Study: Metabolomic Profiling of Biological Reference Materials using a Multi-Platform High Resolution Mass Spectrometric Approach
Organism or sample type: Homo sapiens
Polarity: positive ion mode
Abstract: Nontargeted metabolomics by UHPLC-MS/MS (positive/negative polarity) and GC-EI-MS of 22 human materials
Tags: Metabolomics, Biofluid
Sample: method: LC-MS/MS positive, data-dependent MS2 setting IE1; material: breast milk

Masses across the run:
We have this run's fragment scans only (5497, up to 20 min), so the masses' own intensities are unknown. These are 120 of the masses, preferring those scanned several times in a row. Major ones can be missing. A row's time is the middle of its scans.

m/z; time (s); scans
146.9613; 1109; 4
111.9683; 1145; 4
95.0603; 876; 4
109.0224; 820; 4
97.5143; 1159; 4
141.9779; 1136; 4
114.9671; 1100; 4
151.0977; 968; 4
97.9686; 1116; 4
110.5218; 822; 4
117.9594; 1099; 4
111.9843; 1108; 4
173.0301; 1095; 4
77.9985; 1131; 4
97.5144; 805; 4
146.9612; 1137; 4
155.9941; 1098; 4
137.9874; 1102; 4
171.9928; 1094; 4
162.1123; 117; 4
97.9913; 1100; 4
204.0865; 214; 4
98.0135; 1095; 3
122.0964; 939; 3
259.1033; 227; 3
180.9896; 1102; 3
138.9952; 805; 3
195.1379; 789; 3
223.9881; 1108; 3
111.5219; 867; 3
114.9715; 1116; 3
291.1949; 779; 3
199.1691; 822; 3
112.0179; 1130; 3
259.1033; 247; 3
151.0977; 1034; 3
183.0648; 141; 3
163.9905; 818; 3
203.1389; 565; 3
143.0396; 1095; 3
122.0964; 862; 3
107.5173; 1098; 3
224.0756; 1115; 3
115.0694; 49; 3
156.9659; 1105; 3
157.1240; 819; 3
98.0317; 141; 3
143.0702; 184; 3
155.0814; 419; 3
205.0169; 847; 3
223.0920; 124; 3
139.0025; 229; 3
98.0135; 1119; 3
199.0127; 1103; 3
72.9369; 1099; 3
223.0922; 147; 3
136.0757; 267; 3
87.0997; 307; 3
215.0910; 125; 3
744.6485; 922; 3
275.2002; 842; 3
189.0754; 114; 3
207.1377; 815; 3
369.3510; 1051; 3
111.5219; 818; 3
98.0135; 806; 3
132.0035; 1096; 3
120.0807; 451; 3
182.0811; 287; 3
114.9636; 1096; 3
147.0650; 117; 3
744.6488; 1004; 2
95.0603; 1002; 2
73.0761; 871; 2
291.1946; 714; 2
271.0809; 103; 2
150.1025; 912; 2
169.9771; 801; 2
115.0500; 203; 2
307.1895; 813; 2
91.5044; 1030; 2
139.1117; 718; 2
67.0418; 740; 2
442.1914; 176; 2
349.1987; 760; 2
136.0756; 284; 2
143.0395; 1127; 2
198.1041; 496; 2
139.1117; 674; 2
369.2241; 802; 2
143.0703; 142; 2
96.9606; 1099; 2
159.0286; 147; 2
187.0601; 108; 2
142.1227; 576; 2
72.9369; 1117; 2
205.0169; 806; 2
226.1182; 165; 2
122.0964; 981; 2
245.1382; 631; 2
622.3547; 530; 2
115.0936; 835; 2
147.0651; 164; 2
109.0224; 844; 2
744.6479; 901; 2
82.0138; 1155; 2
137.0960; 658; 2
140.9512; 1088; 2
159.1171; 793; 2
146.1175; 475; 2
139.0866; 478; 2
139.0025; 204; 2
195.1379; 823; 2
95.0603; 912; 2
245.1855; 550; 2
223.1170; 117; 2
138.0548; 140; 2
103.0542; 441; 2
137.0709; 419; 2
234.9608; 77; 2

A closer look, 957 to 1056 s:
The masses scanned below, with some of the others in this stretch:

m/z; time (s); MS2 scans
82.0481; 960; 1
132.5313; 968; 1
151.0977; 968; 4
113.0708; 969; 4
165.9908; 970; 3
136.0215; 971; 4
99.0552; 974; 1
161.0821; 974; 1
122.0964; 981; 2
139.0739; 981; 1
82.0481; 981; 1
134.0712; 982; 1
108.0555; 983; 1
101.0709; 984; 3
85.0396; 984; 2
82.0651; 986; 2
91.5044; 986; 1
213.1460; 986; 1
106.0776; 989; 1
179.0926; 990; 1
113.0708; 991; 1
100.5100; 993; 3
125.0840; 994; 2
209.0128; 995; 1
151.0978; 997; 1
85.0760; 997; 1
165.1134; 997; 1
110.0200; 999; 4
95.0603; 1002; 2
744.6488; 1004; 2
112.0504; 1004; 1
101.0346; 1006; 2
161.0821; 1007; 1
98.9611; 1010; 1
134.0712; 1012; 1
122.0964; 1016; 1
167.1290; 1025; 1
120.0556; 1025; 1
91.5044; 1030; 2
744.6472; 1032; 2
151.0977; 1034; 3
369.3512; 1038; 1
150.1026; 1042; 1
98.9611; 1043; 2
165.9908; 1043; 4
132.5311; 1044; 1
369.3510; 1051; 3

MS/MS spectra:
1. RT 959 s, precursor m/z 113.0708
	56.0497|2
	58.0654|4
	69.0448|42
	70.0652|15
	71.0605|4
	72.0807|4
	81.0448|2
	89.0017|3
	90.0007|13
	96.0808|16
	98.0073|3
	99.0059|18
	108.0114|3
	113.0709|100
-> C5H9N2O+; most likely C5H8N2O as [M+H]+. No structure assigned. (p = 0.87).
Annotated peaks:
  56.0497 C3H6N+
  58.0654 C3H8N+
  69.0448 C3H5N2+
  70.0652 C4H8N+
  71.0605 C3H7N2+
  81.0448 C4H5N2+
  113.0709 precursor
Candidates for C5H8N2O [M+H]+, with the chance of each:
  OCCn1ccnc1: 0.45
  other: 0.55

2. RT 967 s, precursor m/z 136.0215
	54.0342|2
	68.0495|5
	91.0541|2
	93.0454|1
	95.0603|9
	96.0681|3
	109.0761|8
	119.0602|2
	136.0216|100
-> Ion formula probably C7H6NS+.

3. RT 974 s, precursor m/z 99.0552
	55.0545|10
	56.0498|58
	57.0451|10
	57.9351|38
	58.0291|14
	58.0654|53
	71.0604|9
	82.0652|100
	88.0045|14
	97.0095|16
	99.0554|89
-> C4H7N2O+; most likely C4H6N2O as [M+H]+. No structure assigned.

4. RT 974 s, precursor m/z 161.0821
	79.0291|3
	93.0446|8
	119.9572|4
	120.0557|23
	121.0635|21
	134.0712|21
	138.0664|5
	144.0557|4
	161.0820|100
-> Ion formula C8H9N4+; adduct and structure open. (p = 1.00).
Annotated peaks:
  79.0291 C4H3N2+
  93.0446 C5H5N2+
  120.0557 C6H6N3+
  121.0635 C6H7N3+•
  134.0712 C7H8N3+
  144.0557 C8H6N3+
  161.0820 precursor

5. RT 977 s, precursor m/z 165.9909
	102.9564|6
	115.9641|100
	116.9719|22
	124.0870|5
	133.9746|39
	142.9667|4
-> Reads as inorganic or metal-containing ion. (p = 0.80)

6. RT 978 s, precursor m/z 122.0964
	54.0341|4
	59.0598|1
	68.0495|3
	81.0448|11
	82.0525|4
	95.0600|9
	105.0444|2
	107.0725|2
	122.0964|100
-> C8H12N+; most likely C8H11N as [M+H]+. No structure assigned.

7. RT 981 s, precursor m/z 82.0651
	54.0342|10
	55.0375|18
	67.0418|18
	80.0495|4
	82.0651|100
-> C5H8N+; most likely C5H7N as [M+H]+. No structure assigned. (p = 0.82).
Annotated peaks:
  54.0342 C3H4N+
  82.0651 precursor

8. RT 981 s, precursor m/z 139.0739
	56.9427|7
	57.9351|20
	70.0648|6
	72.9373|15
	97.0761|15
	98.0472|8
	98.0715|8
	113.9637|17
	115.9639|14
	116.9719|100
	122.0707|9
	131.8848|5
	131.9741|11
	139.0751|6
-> Reads as inorganic or metal-containing ion. (p = 0.80)

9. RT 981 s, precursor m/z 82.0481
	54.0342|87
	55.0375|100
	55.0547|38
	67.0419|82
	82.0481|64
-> Ion formula C4H5N2+; adduct and structure open. The selected precursor is its M+1 isotope peak.

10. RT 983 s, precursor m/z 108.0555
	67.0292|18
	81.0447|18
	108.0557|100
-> Ion formula probably C5H6N3+. (p = 0.70).
Annotated peaks:
  67.0292 C3H3N2+
  81.0447 C4H5N2+
  108.0557 precursor

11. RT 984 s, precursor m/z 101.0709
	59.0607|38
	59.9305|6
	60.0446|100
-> Ion formula probably C4H9N2O+. (p = 0.88).
Annotated peaks:
  59.0607 C2H7N2+
  60.0446 C2H6NO+

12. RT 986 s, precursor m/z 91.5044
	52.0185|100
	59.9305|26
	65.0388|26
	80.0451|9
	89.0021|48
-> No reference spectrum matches. Formula: undetermined.

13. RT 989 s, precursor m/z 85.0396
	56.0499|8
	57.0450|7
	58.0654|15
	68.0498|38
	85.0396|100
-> C3H5N2O+; most likely C3H4N2O as [M+H]+. No structure assigned.

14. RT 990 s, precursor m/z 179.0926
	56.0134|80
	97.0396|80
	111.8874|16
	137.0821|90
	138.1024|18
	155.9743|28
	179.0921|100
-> Ion formula C8H11N4O+; adduct and structure open. (p = 0.93).
Annotated peaks:
  56.0134 C2H2NO+
  97.0396 C4H5N2O+
  137.0821 C6H9N4+
  179.0921 precursor

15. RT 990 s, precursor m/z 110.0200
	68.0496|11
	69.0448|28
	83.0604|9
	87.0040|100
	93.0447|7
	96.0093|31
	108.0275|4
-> Reads as inorganic or metal-containing ion. A better scan would help confirm this. (p = 0.90)

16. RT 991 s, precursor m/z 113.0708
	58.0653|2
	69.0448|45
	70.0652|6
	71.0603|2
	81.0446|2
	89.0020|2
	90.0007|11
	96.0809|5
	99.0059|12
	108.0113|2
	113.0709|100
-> C5H9N2O+; most likely C5H8N2O as [M+H]+. No structure assigned. (p = 0.88).
Annotated peaks:
  58.0653 C3H8N+
  69.0448 C3H5N2+
  70.0652 C4H8N+
  71.0603 C3H7N2+
  81.0446 C4H5N2+
  113.0709 precursor
Candidates for C5H8N2O [M+H]+, with the chance of each:
  OCCn1ccnc1: 0.45
  other: 0.55

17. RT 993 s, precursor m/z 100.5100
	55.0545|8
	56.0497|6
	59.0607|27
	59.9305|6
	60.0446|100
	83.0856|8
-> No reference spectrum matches. Formula: undetermined.

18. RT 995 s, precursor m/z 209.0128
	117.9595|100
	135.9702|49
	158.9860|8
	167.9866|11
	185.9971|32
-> Reads as inorganic or metal-containing ion. (p = 0.80)

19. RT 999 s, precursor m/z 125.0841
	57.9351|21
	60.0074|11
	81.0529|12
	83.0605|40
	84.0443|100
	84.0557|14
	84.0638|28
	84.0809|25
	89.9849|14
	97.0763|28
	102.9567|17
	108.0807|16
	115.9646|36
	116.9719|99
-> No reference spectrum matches. Formula: undetermined. By mass alone: 108.0807 C7H10N+, 97.0763 C5H9N2+, 84.0809 C5H10N+, 84.0557 C3H6N3+, 84.0443 C4H6NO+, 83.0605 C4H7N2+. Often a marker: 84.0809 (lysine or pipecolate immonium), 84.0443 (glutamate or glutamine fragment); isomers are possible.

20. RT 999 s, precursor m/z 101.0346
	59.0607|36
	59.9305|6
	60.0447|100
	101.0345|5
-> Ion formula probably C3H5N2O2+. Much of the strong signal is not assigned to this ion.

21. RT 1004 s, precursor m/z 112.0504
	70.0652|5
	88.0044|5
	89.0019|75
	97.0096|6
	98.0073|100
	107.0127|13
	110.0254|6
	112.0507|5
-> Ion formula probably C4H6N3O+. The call may need more than this one scan. Much of the strong signal is not assigned to this ion.

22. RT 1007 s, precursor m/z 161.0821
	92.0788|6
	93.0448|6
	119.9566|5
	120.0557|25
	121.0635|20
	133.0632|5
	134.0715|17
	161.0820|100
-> Ion formula C8H9N4+; adduct and structure open. (p = 1.00).
Annotated peaks:
  93.0448 C5H5N2+
  120.0557 C6H6N3+
  121.0635 C6H7N3+•
  133.0632 C7H7N3+•
  134.0715 C7H8N3+
  161.0820 precursor

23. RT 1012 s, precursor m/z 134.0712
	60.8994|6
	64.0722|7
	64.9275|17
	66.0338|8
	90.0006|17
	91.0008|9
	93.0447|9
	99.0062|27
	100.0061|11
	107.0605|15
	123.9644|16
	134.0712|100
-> Ion formula probably C7H8N3+. This ion alone may not settle the call.

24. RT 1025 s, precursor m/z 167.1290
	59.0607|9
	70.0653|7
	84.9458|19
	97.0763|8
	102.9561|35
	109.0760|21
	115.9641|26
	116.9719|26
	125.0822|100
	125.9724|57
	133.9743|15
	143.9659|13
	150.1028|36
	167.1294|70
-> Ion formula C8H15N4+; adduct and structure open.

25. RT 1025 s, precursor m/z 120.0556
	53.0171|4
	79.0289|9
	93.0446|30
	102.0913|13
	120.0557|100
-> Ion formula C6H6N3+; adduct and structure open. (p = 1.00).
Annotated peaks:
  79.0289 C4H3N2+
  93.0446 C5H5N2+
  120.0557 precursor

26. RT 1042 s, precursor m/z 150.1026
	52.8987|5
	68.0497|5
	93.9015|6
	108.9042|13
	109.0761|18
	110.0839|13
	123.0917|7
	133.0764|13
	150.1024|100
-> Ion formula C8H12N3+; adduct and structure open. (p = 1.00).
Annotated peaks:
  68.0497 C4H6N+
  109.0761 C6H9N2+
  123.0917 C7H11N2+
  133.0764 C8H9N2+
  150.1024 precursor

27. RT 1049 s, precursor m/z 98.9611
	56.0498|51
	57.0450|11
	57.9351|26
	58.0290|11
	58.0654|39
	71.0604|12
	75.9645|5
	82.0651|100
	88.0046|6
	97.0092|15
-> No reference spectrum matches. Formula: undetermined.

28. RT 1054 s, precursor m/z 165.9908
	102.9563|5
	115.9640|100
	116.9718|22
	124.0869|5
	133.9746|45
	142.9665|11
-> Reads as inorganic or metal-containing ion. (p = 0.80)

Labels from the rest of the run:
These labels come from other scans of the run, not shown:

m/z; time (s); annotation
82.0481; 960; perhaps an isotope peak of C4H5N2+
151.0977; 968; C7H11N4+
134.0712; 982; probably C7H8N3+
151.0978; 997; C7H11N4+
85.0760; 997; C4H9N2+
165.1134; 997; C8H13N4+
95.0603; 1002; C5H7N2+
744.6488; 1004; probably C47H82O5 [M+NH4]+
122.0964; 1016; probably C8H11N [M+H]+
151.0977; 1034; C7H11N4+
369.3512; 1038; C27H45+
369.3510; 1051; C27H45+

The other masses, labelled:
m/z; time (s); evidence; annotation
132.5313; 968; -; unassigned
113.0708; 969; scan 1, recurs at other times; probably C5H8N2O [M+H]+ (perhaps background, or a peak's tail)
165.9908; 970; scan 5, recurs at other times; probably an inorganic or metal-containing ion (perhaps background, or a peak's tail)
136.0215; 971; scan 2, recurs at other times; tentatively C7H6NS+ (perhaps background, or a peak's tail)
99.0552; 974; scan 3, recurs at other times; probably C4H6N2O [M+H]+ (perhaps background, or a peak's tail)
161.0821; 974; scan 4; C8H9N4+
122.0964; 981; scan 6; probably C8H11N [M+H]+
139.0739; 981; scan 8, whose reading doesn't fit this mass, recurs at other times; unassigned (perhaps background, or a peak's tail)
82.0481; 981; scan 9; perhaps an isotope peak of C4H5N2+
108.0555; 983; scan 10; tentatively C5H6N3+
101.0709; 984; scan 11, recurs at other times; tentatively C4H9N2O+ (perhaps background, or a peak's tail)
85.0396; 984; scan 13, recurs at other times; probably C3H4N2O [M+H]+ (perhaps background, or a peak's tail)
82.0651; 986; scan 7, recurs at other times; probably C5H7N [M+H]+ (perhaps background, or a peak's tail)
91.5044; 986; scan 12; unassigned
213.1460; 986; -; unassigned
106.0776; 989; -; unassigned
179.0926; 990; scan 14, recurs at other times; C8H11N4O+ (perhaps background, or a peak's tail)
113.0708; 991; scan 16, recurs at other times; probably C5H8N2O [M+H]+ (perhaps background, or a peak's tail)
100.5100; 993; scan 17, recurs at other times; unassigned (perhaps background, or a peak's tail)
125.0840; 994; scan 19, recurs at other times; unassigned (perhaps background, or a peak's tail)
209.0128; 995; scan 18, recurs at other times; probably an inorganic or metal-containing ion (perhaps background, or a peak's tail)
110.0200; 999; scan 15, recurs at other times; probably an inorganic or metal-containing ion (perhaps background, or a peak's tail)
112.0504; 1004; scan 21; tentatively C4H6N3O+ (the spectrum may be mixed)
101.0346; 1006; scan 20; tentatively C3H5N2O2+ (the spectrum may be mixed)
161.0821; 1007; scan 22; C8H9N4+
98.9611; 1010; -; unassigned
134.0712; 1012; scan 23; tentatively C7H8N3+
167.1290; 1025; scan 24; probably C8H15N4+
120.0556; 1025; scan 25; C6H6N3+
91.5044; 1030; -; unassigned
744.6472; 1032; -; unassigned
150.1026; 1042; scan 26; C8H12N3+
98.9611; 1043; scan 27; unassigned
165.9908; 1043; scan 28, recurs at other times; probably an inorganic or metal-containing ion (perhaps background, or a peak's tail)
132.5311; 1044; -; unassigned